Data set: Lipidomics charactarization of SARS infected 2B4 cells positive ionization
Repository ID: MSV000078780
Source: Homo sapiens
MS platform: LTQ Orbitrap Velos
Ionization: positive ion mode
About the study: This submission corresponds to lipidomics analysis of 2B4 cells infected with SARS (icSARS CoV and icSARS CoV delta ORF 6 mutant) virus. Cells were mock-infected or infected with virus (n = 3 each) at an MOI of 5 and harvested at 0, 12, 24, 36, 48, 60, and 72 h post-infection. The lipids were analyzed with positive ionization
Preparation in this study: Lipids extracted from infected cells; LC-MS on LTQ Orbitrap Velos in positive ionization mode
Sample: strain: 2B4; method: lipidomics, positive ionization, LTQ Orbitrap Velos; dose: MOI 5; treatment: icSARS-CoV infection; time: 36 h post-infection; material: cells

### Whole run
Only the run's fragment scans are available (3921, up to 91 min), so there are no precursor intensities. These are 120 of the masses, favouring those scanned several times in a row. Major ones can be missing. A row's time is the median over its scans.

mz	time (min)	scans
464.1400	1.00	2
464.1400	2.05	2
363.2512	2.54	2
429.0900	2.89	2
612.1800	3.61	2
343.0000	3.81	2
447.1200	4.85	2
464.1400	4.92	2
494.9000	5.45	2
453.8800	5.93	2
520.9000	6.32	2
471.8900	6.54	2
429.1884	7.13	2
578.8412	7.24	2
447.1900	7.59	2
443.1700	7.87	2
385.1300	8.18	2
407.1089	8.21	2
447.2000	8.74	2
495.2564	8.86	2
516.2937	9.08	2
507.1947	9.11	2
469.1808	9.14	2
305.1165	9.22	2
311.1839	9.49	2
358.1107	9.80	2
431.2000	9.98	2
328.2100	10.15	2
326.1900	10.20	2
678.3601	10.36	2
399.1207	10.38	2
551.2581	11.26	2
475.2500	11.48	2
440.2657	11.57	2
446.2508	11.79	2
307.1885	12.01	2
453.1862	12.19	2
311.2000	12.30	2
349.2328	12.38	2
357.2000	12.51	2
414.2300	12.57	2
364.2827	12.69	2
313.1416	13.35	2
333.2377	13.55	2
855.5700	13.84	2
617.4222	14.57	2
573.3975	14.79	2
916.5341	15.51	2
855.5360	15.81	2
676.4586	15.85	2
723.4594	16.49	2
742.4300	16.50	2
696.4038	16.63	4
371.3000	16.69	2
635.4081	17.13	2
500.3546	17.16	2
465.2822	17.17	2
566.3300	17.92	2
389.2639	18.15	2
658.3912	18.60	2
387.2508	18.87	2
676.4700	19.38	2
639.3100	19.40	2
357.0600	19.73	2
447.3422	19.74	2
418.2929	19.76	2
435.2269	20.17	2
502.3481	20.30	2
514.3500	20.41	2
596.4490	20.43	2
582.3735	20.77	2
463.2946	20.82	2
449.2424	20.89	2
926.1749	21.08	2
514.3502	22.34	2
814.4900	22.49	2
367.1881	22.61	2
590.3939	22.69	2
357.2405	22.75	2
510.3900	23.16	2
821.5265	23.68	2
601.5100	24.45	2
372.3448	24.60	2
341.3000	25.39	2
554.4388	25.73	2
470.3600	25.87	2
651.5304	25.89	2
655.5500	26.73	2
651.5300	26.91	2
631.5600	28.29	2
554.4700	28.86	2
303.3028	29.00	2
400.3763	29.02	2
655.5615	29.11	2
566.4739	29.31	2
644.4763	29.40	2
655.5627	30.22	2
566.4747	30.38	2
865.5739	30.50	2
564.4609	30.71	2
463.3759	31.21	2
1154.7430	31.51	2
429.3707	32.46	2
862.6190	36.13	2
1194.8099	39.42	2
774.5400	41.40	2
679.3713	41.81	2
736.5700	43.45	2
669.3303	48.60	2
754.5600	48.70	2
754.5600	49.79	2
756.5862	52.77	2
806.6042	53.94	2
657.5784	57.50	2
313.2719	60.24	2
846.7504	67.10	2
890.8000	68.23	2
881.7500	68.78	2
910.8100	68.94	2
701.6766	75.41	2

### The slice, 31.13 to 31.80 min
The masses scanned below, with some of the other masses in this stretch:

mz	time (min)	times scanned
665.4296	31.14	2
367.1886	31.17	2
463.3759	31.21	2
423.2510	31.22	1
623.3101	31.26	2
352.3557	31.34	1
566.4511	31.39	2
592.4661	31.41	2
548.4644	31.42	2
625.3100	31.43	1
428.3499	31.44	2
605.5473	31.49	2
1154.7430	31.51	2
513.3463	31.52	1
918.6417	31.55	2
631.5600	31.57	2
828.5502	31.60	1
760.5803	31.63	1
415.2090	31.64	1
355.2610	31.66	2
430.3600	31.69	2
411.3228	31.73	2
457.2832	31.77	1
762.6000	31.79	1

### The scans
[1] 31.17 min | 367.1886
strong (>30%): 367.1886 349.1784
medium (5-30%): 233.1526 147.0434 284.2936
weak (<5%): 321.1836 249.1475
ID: Ion formula C23H27O4+; adduct and structure open. Estimated probability 0.99.
Peaks:
367.1886: C23H27O4+ precursor
349.1784: C23H25O3+ loss of H2O
321.1836: C22H25O2+ loss of CH2O2
249.1475: C15H21O3+
233.1526: C15H21O2+
147.0434: C9H7O2+

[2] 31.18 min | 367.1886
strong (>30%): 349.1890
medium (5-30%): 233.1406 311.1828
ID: Ion formula C23H27O4+; adduct and structure open. This scan alone may not settle the call. Much of the strong signal is not assigned to this ion.

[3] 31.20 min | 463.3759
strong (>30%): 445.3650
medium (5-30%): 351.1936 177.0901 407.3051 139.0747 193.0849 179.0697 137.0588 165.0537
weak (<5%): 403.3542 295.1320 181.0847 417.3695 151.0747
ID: Likely formula C29H50O4 ([M+H]+, ion C29H51O4+). Estimated probability 0.83.
Peaks:
445.3650: C29H49O3+ loss of H2O
417.3695: C28H49O2+ loss of CH2O2
403.3542: C27H47O2+ loss of C2H4O2
193.0849: C11H13O3+
181.0847: C10H13O3+
179.0697: C10H11O3+
177.0901: C11H13O2+
165.0537: C9H9O3+
151.0747: C9H11O2+
139.0747: C8H11O2+
137.0588: C8H9O2+
Structure candidates for C29H50O4 [M+H]+, most likely first:
CC1=C(C)C(=O)C2(CCC(C)(O)CCCC(C)CCCC(C)CCCC(C)C)OC2(C)C1=O 0.12
Alpha-Tocospiro A, CC(=O)C1(O)C(C)=C(C)C(=O)C12CCC(C)(CCCC(C)CCCC(C)CCCC(C)C)O2 0.11
CC1=C(CCC(C)(O)CCCC(C)CCCC(C)CCCC(C)C)C(=O)C2(C)OC2(C)C1=O 0.11
CC(=O)C12OC(C)(CCCC(C)CCCC(C)CCCC(C)C)CCC1(O)C(=O)C(C)=C2C 0.05
CC1=C2CCC(C)(CCCC(C)CCCC(C)CCCC(C)C)OC23OC3(C)C(C)(O)C1=O 0.03
other 0.58

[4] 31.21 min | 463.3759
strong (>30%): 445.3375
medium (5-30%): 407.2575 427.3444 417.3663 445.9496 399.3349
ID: Ion formula C29H51O4+; adduct and structure open. This scan alone may not settle the call. Much of the strong signal is not assigned to this ion.

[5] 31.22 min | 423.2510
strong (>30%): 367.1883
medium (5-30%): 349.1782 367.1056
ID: Precursor loses C4H8 to 367.1883. Formula candidates: C27H35O4+, score 0.80. If C27H35O4+: assigned ions: 367.1883 C23H27O4+, 349.1782 C23H25O3+.

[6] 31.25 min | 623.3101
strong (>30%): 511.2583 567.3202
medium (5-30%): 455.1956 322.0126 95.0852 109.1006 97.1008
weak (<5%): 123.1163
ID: Low-mass fragments fit 109.1006 C8H13+, 97.1008 C7H13+, 95.0852 C7H11+. Formula candidates: C26H47N4O13+, score 0.16.

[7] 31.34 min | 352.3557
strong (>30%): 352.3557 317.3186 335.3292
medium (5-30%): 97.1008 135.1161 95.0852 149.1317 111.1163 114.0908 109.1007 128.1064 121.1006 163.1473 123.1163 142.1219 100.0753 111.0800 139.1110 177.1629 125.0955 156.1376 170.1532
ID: A weak lead: FA 23:1 amide, C23H45NO, [M+H]+. Estimated probability 0.52.
Peaks:
352.3557: C23H46NO+ precursor
335.3292: C23H43O+ loss of NH3
317.3186: C23H41+ loss of H2O + NH3
177.1629: C13H21+
170.1532: C10H20NO+
163.1473: C12H19+
156.1376: C9H18NO+
149.1317: C11H17+
142.1219: C8H16NO+
139.1110: C9H15O+
135.1161: C10H15+
128.1064: C7H14NO+
125.0955: C8H13O+
123.1163: C9H15+
121.1006: C9H13+
114.0908: C6H12NO+
111.1163: C8H15+
111.0800: C7H11O+
109.1007: C8H13+
100.0753: C5H10NO+
97.1008: C7H13+
95.0852: C7H11+

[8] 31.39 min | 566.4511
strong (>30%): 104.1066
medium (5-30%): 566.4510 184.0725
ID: Ion formula C30H65NO6P+; adduct and structure open. Estimated probability 1.00.
Peaks:
566.4510: C30H65NO6P+ precursor
184.0725: C5H15NO4P+
104.1066: C5H14NO+

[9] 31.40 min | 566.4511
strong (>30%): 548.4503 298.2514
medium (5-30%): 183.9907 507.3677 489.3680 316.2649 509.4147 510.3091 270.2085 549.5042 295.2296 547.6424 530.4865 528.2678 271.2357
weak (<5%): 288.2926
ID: Ion formula C30H65NO6P+; adduct and structure open. This scan alone may not settle the call.

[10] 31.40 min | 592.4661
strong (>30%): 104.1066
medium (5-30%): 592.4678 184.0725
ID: Likely formula C32H66NO6P ([M+H]+, ion C32H67NO6P+). Estimated probability 0.98. Class: Glycerophospholipids.
Peaks:
592.4678: C32H67NO6P+ precursor
184.0725: C5H15NO4P+
104.1066: C5H14NO+

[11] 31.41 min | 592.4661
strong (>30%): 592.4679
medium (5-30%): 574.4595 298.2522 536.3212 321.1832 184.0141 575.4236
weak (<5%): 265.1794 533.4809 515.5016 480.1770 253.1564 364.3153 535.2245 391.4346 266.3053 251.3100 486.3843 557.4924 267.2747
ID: Ion formula C32H67NO6P+; adduct and structure open. This scan alone may not settle the call.

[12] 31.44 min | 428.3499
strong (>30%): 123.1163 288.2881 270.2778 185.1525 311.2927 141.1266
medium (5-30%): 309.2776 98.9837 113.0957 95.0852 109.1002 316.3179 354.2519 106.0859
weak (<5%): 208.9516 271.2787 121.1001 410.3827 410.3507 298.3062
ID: Formula candidates: C28H46NO2+, score 0.83. If right, neutral C28H45NO2, [M+H]+. If C28H46NO2+: peaks explained: 311.2927 C20H39O2+, 309.2776 C20H37O2+, 288.2881 C17H38NO2+, 270.2778 C17H36NO+, 185.1525 C11H21O2+, 141.1266 C9H17O+, 123.1163 C9H15+, 121.1001 C9H13+, 113.0957 C7H13O+, 109.1002 C8H13+, 106.0859 C4H12NO2+, 95.0852 C7H11+.

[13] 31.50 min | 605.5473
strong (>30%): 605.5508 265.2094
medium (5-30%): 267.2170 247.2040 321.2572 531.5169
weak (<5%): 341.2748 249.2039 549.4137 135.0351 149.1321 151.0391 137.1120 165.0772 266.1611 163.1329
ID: Best ion formula, uncertain: C39H73O4+.

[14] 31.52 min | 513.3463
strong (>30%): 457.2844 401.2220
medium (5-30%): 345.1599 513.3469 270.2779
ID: Best ion formula, uncertain: C32H50O3P+. Estimated probability 0.72.
Peaks:
513.3469: C32H50O3P+ precursor
457.2844: C28H42O3P+ loss of C4H8
401.2220: C24H34O3P+
345.1599: C20H26O3P+
Structure candidates for C32H49O3P [M+H]+, most likely first:
CC(C)COp1oc2c(C(C)(C)C)cc(C(C)(C)C)cc2c2cc(C(C)(C)C)cc(C(C)(C)C)c2o1 0.12
CCCCOp1oc2c(C(C)(C)C)cc(C(C)(C)C)cc2c2cc(C(C)(C)C)cc(C(C)(C)C)c2o1 (in silico) 0.08
CC(C)COp1oc2c(CC(C)C)cc(CC(C)C)cc2c2cc(CC(C)C)cc(CC(C)C)c2o1 0.04
other 0.76

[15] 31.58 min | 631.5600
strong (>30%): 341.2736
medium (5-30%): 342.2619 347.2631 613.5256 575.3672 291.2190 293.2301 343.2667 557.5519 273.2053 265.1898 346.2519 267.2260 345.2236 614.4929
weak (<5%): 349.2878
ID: Ion formula C41H75O4+; adduct and structure open. This scan alone may not settle the call. Much of the strong signal is not assigned to this ion.

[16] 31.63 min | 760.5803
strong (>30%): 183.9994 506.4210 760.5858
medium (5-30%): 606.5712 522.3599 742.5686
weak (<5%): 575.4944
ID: Likely formula C42H82NO8P ([M+H]+, ion C42H83NO8P+). This scan alone may not settle the call. Estimated probability 0.83.
Peaks:
760.5858: C42H83NO8P+ precursor
742.5686: C42H81NO7P+ loss of H2O
183.9994: C3H7NO6P+

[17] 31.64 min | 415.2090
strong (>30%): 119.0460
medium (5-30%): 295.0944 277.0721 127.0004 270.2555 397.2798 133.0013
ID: Best ion formula, uncertain: C24H31O6+. This scan alone may not settle the call. Much of the strong signal is not assigned to this ion.

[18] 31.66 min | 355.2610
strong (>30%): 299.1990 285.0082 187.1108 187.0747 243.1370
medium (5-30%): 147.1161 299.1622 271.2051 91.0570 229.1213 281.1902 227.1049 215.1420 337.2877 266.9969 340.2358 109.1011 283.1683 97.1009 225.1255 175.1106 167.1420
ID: Best ion formula, uncertain: C24H35O2+. This scan alone may not settle the call. Estimated probability 0.74.
Peaks:
299.1990: C20H27O2+ loss of C4H8
283.1683: C19H23O2+ loss of C5H12
271.2051: C19H27O+ loss of C5H8O
243.1370: C16H19O2+
229.1213: C15H17O2+
227.1049: C15H15O2+
225.1255: C16H17O+
215.1420: C15H19O+
187.1108: C13H15O+
187.0747: C12H11O2+
175.1106: C12H15O+
167.1420: C11H19O+
147.1161: C11H15+
109.1011: C8H13+
97.1009: C7H13+

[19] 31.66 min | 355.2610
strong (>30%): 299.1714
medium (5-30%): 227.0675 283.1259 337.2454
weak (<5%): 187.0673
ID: Best ion formula, uncertain: C24H35O2+. This scan alone may not settle the call. Much of the strong signal is not assigned to this ion.

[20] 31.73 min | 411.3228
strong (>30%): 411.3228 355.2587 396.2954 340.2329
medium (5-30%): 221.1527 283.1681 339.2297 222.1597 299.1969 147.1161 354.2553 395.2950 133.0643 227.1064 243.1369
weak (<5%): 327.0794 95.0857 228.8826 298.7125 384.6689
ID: Best ion formula, uncertain: C28H43O2+.

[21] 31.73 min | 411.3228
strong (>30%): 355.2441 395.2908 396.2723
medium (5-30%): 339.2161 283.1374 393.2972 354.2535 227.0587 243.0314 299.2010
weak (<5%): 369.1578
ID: Best ion formula, uncertain: C28H43O2+. This scan alone may not settle the call. Much of the strong signal is not assigned to this ion.

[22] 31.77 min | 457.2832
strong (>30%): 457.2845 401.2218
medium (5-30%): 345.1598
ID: Likely formula C28H41O3P ([M+H]+, ion C28H42O3P+). Estimated probability 0.71.
Peaks:
457.2845: C28H42O3P+ precursor
401.2218: C24H34O3P+ loss of C4H8
345.1598: C20H26O3P+
Structure candidates for C28H41O3P [M+H]+, most likely first:
CC(C)(C)c1cc(C(C)(C)C)c2op(O)oc3c(C(C)(C)C)cc(C(C)(C)C)cc3c2c1 0.27
other 0.73

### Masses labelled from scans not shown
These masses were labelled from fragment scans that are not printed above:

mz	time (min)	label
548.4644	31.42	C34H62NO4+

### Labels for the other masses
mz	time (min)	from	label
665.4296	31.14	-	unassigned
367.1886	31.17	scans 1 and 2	C23H27O4+
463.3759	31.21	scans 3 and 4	probably C29H50O4 [M+H]+
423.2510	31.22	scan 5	unassigned
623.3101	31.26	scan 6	unassigned
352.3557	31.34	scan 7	tentatively FA 23:1 amide, C23H45NO [M+H]+, usually a lab contaminant
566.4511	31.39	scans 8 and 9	C30H65NO6P+
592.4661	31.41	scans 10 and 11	probably C32H66NO6P [M+H]+
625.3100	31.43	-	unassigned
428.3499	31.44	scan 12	unassigned
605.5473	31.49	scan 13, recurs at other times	tentatively C39H73O4+ (perhaps background, or a peak's tail)
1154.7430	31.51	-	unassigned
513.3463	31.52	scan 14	tentatively C32H50O3P+
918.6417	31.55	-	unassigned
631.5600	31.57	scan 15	probably C41H75O4+ (the spectrum may be mixed)
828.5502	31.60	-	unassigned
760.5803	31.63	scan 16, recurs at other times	probably C42H82NO8P [M+H]+ (perhaps background, or a peak's tail)
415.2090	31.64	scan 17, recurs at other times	tentatively C24H31O6+ (the spectrum may be mixed) (perhaps background, or a peak's tail)
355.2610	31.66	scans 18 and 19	tentatively C24H35O2+
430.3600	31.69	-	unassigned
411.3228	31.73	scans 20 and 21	tentatively C28H43O2+
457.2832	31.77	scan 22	probably C28H41O3P [M+H]+
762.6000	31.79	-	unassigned